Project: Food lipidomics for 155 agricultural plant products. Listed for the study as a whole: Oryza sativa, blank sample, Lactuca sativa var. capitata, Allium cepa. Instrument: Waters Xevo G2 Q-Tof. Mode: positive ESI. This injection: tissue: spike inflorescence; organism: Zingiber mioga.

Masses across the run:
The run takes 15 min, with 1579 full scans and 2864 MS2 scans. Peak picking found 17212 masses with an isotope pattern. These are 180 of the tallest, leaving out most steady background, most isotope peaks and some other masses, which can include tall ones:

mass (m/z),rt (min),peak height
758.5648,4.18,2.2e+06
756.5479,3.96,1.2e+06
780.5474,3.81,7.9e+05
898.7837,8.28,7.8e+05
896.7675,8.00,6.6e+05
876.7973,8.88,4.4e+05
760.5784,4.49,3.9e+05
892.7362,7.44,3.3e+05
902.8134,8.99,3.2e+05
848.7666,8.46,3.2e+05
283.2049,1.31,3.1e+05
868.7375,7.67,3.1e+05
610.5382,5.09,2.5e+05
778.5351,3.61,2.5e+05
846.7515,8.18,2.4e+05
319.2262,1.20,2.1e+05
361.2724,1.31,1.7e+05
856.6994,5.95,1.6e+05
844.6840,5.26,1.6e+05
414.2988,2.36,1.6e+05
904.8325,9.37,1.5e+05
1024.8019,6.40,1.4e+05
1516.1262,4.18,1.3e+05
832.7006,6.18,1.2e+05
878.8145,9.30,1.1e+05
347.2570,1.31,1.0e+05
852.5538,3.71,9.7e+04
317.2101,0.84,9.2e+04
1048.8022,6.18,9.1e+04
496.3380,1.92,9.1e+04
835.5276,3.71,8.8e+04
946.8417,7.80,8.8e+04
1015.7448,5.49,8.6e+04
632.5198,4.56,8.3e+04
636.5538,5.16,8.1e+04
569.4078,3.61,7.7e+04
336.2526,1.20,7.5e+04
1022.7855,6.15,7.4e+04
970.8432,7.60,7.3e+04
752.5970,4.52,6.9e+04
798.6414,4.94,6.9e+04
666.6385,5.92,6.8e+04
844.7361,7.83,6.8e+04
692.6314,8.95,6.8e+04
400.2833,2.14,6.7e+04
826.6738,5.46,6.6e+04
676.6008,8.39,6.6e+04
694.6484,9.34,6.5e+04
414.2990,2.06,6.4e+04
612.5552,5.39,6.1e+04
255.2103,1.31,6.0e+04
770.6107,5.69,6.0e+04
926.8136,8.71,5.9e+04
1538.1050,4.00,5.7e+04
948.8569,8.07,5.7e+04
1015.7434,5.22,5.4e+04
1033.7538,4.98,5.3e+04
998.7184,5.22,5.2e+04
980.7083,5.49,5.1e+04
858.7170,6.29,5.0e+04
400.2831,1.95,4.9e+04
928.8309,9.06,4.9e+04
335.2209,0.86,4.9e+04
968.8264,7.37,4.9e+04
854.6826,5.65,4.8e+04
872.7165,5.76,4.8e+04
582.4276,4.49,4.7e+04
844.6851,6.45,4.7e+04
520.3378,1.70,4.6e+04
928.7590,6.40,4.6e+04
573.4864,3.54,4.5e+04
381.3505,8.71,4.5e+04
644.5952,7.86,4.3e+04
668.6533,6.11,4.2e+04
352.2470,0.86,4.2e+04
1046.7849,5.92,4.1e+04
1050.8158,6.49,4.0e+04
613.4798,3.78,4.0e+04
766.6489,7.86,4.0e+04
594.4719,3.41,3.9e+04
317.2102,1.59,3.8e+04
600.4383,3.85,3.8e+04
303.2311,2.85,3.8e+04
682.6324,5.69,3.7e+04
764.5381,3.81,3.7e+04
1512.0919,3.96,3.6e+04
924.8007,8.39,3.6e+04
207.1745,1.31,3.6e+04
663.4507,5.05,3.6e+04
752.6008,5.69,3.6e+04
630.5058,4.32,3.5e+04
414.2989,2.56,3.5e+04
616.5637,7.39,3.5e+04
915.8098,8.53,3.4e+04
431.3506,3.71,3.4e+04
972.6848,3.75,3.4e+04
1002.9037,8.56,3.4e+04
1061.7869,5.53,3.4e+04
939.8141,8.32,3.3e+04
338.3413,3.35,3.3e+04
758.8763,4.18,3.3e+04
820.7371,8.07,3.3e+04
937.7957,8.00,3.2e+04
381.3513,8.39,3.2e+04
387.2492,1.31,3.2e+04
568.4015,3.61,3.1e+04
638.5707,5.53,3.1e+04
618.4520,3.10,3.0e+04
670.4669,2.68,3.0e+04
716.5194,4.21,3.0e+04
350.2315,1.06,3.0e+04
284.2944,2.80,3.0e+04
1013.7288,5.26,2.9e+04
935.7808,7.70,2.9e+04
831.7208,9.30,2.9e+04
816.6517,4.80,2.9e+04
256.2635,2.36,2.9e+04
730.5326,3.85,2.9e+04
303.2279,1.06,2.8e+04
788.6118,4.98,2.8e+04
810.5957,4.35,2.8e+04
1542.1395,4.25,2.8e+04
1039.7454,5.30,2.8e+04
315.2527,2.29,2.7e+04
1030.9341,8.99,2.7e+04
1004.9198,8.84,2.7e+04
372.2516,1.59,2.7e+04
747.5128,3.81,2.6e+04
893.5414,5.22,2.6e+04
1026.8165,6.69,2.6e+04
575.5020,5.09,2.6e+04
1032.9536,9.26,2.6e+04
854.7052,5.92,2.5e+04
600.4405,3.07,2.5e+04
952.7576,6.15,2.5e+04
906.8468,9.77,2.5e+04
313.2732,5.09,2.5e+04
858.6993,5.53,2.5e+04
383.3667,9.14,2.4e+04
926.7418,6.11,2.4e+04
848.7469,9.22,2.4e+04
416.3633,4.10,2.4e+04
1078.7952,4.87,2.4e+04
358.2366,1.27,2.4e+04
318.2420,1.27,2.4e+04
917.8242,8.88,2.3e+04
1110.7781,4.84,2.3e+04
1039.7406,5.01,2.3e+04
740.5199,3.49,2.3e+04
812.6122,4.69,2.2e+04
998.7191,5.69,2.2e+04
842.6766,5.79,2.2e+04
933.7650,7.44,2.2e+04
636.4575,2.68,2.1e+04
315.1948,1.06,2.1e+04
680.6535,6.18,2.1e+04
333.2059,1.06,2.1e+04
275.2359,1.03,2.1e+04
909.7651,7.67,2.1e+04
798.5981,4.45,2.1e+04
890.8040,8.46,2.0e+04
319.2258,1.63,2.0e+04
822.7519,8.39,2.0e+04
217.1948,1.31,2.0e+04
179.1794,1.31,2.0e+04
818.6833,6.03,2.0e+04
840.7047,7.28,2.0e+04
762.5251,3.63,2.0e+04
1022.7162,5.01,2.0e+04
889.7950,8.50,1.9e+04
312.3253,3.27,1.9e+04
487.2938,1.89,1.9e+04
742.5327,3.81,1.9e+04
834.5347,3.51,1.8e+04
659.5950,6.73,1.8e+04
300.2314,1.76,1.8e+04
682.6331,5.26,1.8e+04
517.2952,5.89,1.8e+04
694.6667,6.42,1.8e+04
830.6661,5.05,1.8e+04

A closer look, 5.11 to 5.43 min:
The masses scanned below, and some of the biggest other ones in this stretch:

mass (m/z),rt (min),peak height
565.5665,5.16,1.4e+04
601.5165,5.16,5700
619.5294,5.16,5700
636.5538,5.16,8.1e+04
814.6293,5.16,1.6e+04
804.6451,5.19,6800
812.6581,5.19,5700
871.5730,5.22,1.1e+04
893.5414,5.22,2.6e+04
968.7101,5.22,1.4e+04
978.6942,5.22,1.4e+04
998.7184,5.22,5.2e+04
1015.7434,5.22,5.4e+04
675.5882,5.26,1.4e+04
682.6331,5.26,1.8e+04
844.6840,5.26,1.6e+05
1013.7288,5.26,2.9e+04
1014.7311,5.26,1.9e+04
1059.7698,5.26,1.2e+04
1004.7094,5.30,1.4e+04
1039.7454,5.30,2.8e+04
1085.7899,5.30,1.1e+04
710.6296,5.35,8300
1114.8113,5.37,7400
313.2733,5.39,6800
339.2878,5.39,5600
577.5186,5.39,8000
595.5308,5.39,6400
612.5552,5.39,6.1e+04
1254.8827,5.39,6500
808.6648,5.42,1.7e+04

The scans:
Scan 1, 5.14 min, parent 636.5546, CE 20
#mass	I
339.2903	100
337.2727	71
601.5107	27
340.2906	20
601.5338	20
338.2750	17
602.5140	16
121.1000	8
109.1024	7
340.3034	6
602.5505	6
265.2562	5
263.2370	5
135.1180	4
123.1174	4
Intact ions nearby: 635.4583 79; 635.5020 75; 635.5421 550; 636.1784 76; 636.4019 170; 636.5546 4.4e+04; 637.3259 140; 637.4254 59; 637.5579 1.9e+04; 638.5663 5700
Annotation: Ion C39H74NO5+, likely [M+NH4]+ of C39H70O5; structure open. This scan alone may not settle the call. Estimated probability 0.91.

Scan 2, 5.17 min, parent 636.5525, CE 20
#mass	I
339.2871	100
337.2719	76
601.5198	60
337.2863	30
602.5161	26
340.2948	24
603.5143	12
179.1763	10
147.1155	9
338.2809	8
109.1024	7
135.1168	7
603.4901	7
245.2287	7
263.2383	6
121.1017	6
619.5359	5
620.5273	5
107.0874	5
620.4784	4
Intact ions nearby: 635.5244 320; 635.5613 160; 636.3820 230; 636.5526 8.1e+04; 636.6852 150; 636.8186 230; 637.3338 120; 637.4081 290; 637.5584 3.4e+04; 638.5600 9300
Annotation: The ion is C39H74NO5+. This scan alone may not settle the call.

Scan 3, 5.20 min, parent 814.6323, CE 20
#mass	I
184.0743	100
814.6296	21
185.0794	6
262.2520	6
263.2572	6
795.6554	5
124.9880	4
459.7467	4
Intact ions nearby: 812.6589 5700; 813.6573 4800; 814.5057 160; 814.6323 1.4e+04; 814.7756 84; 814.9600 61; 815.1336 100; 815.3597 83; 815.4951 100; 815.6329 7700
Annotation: Fragments are those of a phosphatidylcholine. Mass fits PC 38:2, C46H88NO8P, as [M+H]+. Only the total of carbons and double bonds is known.

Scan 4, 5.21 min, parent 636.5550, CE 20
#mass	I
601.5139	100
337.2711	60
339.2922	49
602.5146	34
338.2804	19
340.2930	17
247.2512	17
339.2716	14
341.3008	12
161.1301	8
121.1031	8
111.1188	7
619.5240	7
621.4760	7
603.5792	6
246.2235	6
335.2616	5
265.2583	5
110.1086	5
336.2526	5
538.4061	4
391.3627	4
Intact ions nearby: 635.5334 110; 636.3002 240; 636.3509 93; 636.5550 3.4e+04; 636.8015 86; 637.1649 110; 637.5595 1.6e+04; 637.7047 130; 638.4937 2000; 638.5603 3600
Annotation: The ion is C39H74NO5+. This scan alone may not settle the call.

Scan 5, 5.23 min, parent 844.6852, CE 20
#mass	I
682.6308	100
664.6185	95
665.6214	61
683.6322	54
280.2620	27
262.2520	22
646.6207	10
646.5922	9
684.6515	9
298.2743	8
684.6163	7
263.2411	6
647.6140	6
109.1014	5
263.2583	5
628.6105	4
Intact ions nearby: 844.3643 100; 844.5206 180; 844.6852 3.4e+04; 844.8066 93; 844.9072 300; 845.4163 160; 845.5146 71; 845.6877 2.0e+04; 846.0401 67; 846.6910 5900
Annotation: Ion C48H94NO10+, likely [M+H]+ of C48H93NO10; structure open. Estimated probability 0.96.

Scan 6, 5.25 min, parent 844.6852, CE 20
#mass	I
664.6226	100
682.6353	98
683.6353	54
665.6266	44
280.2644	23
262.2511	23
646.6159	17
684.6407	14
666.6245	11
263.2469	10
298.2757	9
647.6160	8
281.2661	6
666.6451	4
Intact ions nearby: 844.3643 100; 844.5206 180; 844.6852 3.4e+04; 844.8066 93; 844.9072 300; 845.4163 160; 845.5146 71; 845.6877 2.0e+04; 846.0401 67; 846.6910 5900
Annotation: Ion C48H94NO10+, likely [M+H]+ of C48H93NO10; structure open. Estimated probability 0.97.

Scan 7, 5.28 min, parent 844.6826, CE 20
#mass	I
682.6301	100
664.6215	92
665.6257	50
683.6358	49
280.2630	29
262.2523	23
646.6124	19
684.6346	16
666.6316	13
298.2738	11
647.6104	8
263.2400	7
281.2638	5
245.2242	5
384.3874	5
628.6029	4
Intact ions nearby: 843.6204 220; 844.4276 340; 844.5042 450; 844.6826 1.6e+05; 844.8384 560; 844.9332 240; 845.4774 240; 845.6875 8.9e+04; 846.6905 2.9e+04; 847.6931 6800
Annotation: The ion is C48H94NO10+. Estimated probability 0.98. Class: Sphingolipids.

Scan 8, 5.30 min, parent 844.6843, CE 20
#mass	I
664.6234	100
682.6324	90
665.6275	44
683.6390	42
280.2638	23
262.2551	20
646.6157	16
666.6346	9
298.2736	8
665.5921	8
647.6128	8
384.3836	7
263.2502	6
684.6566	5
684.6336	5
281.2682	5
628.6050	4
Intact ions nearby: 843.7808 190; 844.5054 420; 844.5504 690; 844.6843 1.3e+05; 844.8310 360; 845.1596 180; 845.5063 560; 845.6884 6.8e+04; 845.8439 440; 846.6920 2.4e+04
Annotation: Ion C48H94NO10+, likely [M+H]+ of C48H93NO10; structure open. Estimated probability 0.97.

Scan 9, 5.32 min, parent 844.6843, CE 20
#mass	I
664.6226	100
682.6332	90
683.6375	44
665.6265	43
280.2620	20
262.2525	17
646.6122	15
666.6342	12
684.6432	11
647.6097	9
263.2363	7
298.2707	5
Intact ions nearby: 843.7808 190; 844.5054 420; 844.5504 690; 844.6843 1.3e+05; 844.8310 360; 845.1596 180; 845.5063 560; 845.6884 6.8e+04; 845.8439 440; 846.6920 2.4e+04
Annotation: Ion C48H94NO10+, likely [M+H]+ of C48H93NO10; structure open. Estimated probability 0.97. Class: Sphingolipids.

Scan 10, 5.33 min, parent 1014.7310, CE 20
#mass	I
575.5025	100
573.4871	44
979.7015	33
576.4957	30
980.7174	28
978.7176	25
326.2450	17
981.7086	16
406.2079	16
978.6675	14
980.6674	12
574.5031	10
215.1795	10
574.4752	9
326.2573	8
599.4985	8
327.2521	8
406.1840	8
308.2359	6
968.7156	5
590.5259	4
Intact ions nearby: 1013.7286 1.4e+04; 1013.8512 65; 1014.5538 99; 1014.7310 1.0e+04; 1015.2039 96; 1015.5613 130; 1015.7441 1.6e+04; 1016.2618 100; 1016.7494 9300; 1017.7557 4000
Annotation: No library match. Formula: undetermined. Neutral losses: H2O + NH3 to 979.7015, 2 H2O to 978.7176.

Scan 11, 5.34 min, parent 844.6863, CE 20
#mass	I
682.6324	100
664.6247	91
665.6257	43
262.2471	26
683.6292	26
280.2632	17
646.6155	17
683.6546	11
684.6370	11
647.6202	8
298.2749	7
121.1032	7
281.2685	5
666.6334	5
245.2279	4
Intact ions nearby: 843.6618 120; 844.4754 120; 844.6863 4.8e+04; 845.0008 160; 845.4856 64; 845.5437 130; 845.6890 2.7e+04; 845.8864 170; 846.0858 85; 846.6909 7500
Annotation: Ion C48H94NO10+, likely [M+H]+ of C48H93NO10; structure open. Estimated probability 0.97. Class: Sphingolipids.

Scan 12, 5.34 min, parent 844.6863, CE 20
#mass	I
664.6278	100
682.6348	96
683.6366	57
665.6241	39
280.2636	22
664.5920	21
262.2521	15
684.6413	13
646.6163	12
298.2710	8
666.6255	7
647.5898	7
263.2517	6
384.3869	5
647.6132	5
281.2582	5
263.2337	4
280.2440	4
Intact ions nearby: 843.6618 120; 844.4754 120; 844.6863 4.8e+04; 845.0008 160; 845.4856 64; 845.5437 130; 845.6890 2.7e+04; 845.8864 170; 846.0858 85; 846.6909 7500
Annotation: Ion C48H94NO10+, likely [M+H]+ of C48H93NO10; structure open. Estimated probability 0.96. Class: Sphingolipids.

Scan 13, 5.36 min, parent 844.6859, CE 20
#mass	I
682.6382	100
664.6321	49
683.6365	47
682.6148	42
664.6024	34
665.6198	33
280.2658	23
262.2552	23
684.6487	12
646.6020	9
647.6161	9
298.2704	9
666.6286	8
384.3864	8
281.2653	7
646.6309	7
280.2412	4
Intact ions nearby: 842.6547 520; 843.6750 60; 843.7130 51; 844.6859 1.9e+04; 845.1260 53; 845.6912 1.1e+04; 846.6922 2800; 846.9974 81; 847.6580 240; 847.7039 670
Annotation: Ion C48H94NO10+, likely [M+H]+ of C48H93NO10; structure open. Estimated probability 0.94.

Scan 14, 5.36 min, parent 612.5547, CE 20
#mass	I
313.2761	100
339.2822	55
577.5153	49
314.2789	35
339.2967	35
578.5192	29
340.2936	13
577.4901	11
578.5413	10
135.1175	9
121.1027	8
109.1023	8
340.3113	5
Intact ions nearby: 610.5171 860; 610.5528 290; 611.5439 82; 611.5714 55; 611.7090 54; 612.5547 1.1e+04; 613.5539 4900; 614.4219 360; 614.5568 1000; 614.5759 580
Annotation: The ion is C37H74NO5+. This scan alone may not settle the call.

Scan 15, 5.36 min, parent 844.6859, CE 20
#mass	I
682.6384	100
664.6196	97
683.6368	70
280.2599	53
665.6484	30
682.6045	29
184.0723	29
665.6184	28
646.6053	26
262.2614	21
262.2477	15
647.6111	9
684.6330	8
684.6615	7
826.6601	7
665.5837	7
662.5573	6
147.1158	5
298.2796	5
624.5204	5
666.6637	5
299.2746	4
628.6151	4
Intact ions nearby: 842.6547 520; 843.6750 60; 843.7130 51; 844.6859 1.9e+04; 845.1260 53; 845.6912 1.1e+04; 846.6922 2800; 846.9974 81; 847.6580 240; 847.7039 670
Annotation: Ion C48H94NO10+, likely [M+H]+ of C48H93NO10; structure open. Estimated probability 0.90.

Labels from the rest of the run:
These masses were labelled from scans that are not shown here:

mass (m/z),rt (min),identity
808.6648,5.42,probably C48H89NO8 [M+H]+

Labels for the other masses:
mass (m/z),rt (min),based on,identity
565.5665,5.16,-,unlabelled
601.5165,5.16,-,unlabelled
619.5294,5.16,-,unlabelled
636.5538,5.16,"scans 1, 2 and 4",probably C39H70O5 [M+NH4]+
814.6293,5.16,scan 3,"PC 38:2, C46H88NO8P [M+H]+"
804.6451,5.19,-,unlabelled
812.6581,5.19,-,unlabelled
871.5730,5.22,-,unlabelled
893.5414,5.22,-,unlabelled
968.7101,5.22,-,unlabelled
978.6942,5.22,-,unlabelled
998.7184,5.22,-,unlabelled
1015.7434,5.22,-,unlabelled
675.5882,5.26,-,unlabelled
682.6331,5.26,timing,probably an in-source fragment of the molecule that gives 844.6840 (C48H93NO10)
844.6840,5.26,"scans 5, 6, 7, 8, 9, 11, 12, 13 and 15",probably C48H93NO10 [M+H]+
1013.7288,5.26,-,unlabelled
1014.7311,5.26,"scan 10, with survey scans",probably an isotope peak of 1013.7288
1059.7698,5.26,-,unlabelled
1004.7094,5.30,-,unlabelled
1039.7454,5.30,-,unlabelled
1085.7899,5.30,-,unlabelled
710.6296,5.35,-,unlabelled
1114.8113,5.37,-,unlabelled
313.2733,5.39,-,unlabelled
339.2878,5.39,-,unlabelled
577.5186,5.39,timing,probably [M+H-H2O]+ of the molecule that gives 612.5552 (C37H70O5)
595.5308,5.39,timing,probably [M+H]+ of the molecule that gives 612.5552 (C37H70O5)
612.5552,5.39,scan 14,"probably C37H74NO5+, which with 595.5308 and 577.5186 fits [M+NH4]+ of C37H70O5"
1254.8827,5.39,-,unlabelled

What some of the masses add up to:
- At 5.26 min, 2 masses probably come from one molecule, C48H93NO10: 844.6840 [M+H]+ and 682.6331 fragment.
- At 5.39 min, 3 masses probably come from one molecule, C37H70O5: 612.5552 [M+NH4]+, 595.5308 [M+H]+ and 577.5186 [M+H-H2O]+.